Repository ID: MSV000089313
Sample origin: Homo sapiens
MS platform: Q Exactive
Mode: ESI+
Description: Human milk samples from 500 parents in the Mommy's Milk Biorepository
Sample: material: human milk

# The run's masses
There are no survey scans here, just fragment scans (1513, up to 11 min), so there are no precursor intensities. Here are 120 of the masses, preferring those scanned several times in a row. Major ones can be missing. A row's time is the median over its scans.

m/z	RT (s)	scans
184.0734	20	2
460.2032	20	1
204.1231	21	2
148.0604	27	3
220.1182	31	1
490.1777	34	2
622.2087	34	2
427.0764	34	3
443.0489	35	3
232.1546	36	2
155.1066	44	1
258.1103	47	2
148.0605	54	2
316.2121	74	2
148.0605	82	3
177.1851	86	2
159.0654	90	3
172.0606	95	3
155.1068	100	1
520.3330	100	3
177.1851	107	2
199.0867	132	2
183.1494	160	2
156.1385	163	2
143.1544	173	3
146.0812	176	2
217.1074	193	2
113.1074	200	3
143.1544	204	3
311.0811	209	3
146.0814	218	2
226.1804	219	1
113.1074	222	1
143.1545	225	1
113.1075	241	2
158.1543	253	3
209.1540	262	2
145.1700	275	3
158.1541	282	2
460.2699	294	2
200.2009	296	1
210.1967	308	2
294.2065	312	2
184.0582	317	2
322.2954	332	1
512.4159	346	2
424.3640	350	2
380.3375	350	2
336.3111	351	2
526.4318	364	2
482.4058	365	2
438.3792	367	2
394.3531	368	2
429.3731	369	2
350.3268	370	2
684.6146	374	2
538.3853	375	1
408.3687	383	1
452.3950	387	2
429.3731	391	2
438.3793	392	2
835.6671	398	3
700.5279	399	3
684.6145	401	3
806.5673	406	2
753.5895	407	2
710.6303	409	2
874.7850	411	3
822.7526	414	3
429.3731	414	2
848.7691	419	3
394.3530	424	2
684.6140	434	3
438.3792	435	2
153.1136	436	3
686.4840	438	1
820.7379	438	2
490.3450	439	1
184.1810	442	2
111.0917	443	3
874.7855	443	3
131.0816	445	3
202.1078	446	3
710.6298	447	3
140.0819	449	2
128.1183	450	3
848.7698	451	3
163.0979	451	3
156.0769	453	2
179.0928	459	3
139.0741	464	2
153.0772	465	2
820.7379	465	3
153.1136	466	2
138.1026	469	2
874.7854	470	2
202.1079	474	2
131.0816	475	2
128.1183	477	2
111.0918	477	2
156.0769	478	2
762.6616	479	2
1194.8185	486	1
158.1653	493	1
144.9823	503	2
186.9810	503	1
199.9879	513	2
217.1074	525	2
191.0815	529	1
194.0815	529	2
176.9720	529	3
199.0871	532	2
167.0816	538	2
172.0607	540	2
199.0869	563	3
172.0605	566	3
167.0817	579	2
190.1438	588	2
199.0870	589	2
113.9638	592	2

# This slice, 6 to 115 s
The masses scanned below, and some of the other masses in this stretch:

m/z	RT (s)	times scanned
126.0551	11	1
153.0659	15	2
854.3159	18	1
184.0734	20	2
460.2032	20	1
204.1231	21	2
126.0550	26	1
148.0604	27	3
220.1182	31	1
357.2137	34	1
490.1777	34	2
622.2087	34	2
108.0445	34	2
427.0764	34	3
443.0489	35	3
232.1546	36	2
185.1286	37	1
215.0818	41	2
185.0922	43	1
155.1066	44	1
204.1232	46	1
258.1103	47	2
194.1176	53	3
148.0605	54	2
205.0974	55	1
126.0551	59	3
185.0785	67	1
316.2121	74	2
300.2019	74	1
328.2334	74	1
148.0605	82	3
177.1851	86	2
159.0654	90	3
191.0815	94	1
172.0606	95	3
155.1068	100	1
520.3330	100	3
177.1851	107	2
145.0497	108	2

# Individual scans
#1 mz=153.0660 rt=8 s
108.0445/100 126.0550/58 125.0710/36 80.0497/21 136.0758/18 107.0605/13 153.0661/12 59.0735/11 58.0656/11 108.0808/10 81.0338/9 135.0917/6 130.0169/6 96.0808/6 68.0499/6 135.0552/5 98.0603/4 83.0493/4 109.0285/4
Ion formula C7H9N2O2+; adduct and structure open. Confidence 1.00.
Fragment ions:
153.0661 precursor
135.0552 C7H7N2O+ (loss of H2O)
126.0550 C6H8NO2+ (loss of HCN)
125.0710 C6H9N2O+ (loss of CO)
109.0285 C6H5O2+ (loss of CH4N2)
108.0445 C6H6NO+ (loss of CH3NO)
107.0605 C6H7N2+ (loss of CH2O2)
98.0603 C5H8NO+ (loss of C2HNO)
83.0493 C5H7O+ (loss of C2H2N2O)
81.0338 C5H5O+ (loss of C2H4N2O)
80.0497 C5H6N+ (loss of C2H3NO2)
68.0499 C4H6N+ (loss of C3H3NO2)

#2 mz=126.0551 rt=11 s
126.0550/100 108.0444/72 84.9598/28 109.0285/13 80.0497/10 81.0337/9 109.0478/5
Ion C6H8NO2+, likely [M+H]+ of C6H7NO2; structure open. Confidence 0.96.
Ranked candidates for C6H7NO2 [M+H]+:
4-aminobenzene-1,3-diol, Nc1ccc(O)cc1O, p=6%
4-Aminocatechol, Nc1ccc(O)c(O)c1, p=6%
3-aminobenzene-1,2-diol, Nc1cccc(O)c1O, p=6%
2-aminobenzene-1,3-diol, Nc1c(O)cccc1O, p=5%
aminohydroquinone, Nc1cc(O)ccc1O, p=4%
other, p=73%
Fragment ions:
126.0550 precursor
109.0285 C6H5O2+ (loss of NH3)
108.0444 C6H6NO+ (loss of H2O)
81.0337 C5H5O+ (loss of CH3NO)
80.0497 C5H6N+ (loss of CH2O2)

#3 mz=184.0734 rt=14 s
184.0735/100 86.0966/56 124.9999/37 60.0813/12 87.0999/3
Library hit: Phosphocholine; C5H15NO4P; [M]+; C[N+](C)(C)CCOP(=O)(O)O.
Fragment ions:
184.0735 precursor
124.9999 C2H6O4P+ (loss of C3H9N)
86.0966 C5H12N+ (loss of H3PO4)
60.0813 C3H10N+ protonated trimethylamine

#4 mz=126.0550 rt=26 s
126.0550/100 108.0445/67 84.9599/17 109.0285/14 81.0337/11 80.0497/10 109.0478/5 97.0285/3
Ion formula C6H8NO2+; adduct and structure open. Confidence 1.00.
Fragment ions:
126.0550 precursor
109.0285 C6H5O2+ (loss of NH3)
108.0445 C6H6NO+ (loss of H2O)
97.0285 C5H5O2+ (loss of CH3N)
81.0337 C5H5O+ (loss of CH3NO)
80.0497 C5H6N+ (loss of CH2O2)

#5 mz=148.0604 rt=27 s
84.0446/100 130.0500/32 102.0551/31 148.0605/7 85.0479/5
[M+H]+ of glutamic acid (C5H9NO4); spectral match. NC(CCC(=O)O)C(=O)O.
Fragment ions:
148.0605 precursor
130.0500 C5H8NO3+ (loss of H2O)
102.0551 C4H8NO2+ (loss of CH2O2)
84.0446 C4H6NO+ (loss of CH2O2 + H2O)

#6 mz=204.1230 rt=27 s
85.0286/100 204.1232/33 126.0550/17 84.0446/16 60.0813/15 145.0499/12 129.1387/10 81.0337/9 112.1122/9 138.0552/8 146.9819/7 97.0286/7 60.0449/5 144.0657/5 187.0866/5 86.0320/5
Ion formula C9H18NO4+; adduct and structure open. Confidence 1.00.
Fragment ions:
204.1232 precursor
145.0499 C6H9O4+ (loss of C3H9N)
144.0657 C6H10NO3+ (loss of C3H8O)
138.0552 C7H8NO2+
126.0550 C6H8NO2+
112.1122 C7H14N+ (loss of C2H4O4)
97.0286 C5H5O2+
85.0286 C4H5O2+
84.0446 C4H6NO+
81.0337 C5H5O+
60.0813 C3H10N+
60.0449 C2H6NO+

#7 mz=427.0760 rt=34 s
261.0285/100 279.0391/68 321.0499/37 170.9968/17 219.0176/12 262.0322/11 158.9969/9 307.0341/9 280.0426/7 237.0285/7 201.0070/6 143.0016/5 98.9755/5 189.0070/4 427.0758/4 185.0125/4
Formula only (level 4): C12H21FN2O11, [M+K]+.
Fragment ions:
427.0758 precursor
321.0499 C9H15FKN2O7+
307.0341 C8H13FKN2O7+
237.0285 C5H11FKN2O5+
185.0125 C5H7FKN2O2+
170.9968 C4H5FKN2O2+
158.9969 C3H5FKN2O2+

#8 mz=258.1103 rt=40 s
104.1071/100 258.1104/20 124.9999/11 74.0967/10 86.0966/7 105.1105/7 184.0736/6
Level 2: Glycero-3-phosphocholine | C8H21NO6P | [M]+ | C[N+](C)(C)CCOP(=O)(O)OCC(O)CO.
Fragment ions:
258.1104 precursor
184.0736 C5H15NO4P+ (loss of C3H6O2)
124.9999 C2H6O4P+
104.1071 C5H14NO+
86.0966 C5H12N+

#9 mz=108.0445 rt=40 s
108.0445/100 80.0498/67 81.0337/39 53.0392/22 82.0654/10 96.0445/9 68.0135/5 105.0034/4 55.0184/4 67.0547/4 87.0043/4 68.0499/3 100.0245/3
Ion formula C6H6NO+; adduct and structure open. Confidence 0.99.
Ranked candidates:
3-amino-4-hydroxycyclohexa-2,5-dien-1-one, NC1=CC(=O)C=CC1O as [M+H-H2O]+, p=18%
Pyridine-3-carbaldehyde, O=Cc1cccnc1 as [M+H]+, p=5%
other, p=77%
Fragment ions:
108.0445 precursor
81.0337 C5H5O+ (loss of HCN)
80.0498 C5H6N+ (loss of CO)
68.0135 C3H2NO+ (loss of C3H4)
55.0184 C3H3O+ (loss of C3H3N)
53.0392 C4H5+ (loss of C2HNO)

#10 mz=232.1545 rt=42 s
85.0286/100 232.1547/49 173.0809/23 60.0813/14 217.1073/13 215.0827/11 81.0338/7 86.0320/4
Fragments are those of a acylcarnitine. Mass fits CAR 4:0, C11H21NO4, as [M+H]+.
Fragment ions:
232.1547 precursor
173.0809 C8H13O4+ (loss of C3H9N)
85.0286 C4H5O2+
81.0338 C5H5O+
60.0813 C3H10N+

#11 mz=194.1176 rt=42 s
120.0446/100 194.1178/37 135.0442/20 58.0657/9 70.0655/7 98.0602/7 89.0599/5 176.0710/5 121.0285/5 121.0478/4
Ion formula C11H16NO2+; adduct and structure open. Confidence 1.00.
Ranked candidates for C11H15NO2 [M+H]+:
Butyl anthranilate, CCCCOC(=O)c1ccccc1N, p=36%
Isobutyl anthranilate, CC(C)COC(=O)c1ccccc1N, p=8%
other, p=56%
Fragment ions:
194.1178 precursor
135.0442 C8H7O2+ (loss of C3H9N)
121.0285 C7H5O2+ (loss of C4H11N)
120.0446 C7H6NO+ (loss of C4H10O)
98.0602 C5H8NO+ (loss of C6H8O)
70.0655 C4H8N+
58.0657 C3H8N+

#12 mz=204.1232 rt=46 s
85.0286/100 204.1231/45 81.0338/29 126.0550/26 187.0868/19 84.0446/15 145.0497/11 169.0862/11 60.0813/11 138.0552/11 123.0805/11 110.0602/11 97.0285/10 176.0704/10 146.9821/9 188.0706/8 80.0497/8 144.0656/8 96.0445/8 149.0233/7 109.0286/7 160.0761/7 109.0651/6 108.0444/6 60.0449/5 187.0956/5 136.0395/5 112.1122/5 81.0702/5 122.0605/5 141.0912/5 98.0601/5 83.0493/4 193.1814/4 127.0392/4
Ion formula C9H18NO4+; adduct and structure open. Confidence 1.00.
Fragment ions:
204.1231 precursor
169.0862 C9H13O3+ (loss of H2O + NH3)
145.0497 C6H9O4+ (loss of C3H9N)
144.0656 C6H10NO3+ (loss of C3H8O)
141.0912 C8H13O2+ (loss of CH5NO2)
138.0552 C7H8NO2+
127.0392 C6H7O3+
126.0550 C6H8NO2+
123.0805 C8H11O+
122.0605 C7H8NO+
112.1122 C7H14N+ (loss of C2H4O4)
110.0602 C6H8NO+
109.0651 C7H9O+
109.0286 C6H5O2+
108.0444 C6H6NO+
98.0601 C5H8NO+
97.0285 C5H5O2+
96.0445 C5H6NO+
85.0286 C4H5O2+
84.0446 C4H6NO+
83.0493 C5H7O+
81.0702 C6H9+
81.0338 C5H5O+
80.0497 C5H6N+
60.0813 C3H10N+
60.0449 C2H6NO+

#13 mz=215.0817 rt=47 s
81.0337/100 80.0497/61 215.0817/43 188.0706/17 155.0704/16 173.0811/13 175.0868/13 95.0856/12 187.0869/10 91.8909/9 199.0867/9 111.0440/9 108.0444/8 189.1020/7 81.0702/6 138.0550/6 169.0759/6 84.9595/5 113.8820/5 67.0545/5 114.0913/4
Ion formula C12H11N2O2+; adduct and structure open. Confidence 0.98.
Fragment ions:
215.0817 precursor
188.0706 C11H10NO2+ (loss of HCN)
187.0869 C11H11N2O+ (loss of CO)
169.0759 C11H9N2+ (loss of CH2O2)
138.0550 C7H8NO2+ (loss of C5H3N)
111.0440 C6H7O2+
108.0444 C6H6NO+
81.0337 C5H5O+
80.0497 C5H6N+
67.0545 C5H7+

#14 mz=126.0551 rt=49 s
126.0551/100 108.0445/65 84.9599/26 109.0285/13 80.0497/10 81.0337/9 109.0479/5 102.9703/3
Ion C6H8NO2+, likely [M+H]+ of C6H7NO2; structure open. Confidence 0.96. Class: Phenols.
Ranked candidates for C6H7NO2 [M+H]+:
4-aminobenzene-1,3-diol, Nc1ccc(O)cc1O, p=6%
4-Aminocatechol, Nc1ccc(O)c(O)c1, p=6%
3-aminobenzene-1,2-diol, Nc1cccc(O)c1O, p=6%
2-aminobenzene-1,3-diol, Nc1c(O)cccc1O, p=5%
aminohydroquinone, Nc1cc(O)ccc1O, p=4%
other, p=73%
Fragment ions:
126.0551 precursor
109.0285 C6H5O2+ (loss of NH3)
108.0445 C6H6NO+ (loss of H2O)
81.0337 C5H5O+ (loss of CH3NO)
80.0497 C5H6N+ (loss of CH2O2)

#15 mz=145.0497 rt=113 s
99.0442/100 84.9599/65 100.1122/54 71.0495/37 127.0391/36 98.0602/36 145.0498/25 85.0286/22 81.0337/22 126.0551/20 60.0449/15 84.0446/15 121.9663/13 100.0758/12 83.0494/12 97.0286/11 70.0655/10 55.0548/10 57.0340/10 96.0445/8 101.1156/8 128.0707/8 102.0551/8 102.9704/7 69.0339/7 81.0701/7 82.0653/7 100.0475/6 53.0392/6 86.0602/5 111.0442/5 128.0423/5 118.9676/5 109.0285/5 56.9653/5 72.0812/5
Neutral losses: H2O to 127.0391, CH2O2 to 99.0442, C2H4O2 to 85.0286, C2H2O3 to 71.0495. Low-mass fragments fit 127.0391 C6H7O3+, 111.0442 C6H7O2+, 99.0442 C5H7O2+, 97.0286 C5H5O2+, 96.0445 C5H6NO+, 85.0286 C4H5O2+, 84.0446 C4H6NO+, 83.0494 C5H7O+, 82.0653 C5H8N+, 81.0337 C5H5O+, 71.0495 C4H7O+, 69.0339 C4H5O+, 57.0340 C3H5O+.

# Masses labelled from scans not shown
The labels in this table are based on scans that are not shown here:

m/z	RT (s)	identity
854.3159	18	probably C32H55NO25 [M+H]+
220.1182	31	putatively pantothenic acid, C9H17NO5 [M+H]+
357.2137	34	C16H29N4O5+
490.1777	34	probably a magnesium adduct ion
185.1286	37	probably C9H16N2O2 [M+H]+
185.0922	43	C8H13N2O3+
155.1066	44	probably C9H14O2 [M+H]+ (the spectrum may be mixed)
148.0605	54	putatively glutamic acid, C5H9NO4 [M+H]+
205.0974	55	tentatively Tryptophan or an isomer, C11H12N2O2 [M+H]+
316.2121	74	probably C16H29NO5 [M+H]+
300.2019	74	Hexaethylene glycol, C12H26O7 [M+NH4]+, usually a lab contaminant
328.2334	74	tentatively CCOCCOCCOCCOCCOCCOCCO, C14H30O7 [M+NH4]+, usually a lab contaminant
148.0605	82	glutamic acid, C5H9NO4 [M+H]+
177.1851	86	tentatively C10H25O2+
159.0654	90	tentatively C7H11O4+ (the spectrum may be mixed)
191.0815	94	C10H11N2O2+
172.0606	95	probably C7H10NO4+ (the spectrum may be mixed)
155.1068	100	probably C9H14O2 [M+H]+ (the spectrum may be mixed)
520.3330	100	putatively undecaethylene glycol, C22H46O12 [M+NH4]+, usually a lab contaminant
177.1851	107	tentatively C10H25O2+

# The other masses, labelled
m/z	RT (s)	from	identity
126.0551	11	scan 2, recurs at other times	probably C6H7NO2 [M+H]+ (perhaps background, or a peak's tail)
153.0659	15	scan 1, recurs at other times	C7H9N2O2+ (perhaps background, or a peak's tail)
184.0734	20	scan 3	putatively Phosphocholine, C5H15NO4P [M]+
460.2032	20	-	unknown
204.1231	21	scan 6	C9H18NO4+
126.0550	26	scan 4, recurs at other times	C6H8NO2+ (perhaps background, or a peak's tail)
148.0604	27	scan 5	putatively glutamic acid, C5H9NO4 [M+H]+
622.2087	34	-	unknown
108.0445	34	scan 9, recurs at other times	C6H6NO+ (perhaps background, or a peak's tail)
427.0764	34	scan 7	probably C12H21FN2O11 [M+K]+
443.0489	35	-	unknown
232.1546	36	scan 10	CAR 4:0, C11H21NO4 [M+H]+
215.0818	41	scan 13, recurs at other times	C12H11N2O2+ (perhaps background, or a peak's tail)
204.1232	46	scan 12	C9H18NO4+
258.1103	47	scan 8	putatively Glycero-3-phosphocholine, C8H21NO6P [M]+
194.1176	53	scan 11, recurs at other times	C11H16NO2+ (perhaps background, or a peak's tail)
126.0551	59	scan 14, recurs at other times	probably C6H7NO2 [M+H]+ (perhaps background, or a peak's tail)
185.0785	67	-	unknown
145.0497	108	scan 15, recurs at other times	unknown (perhaps background, or a peak's tail)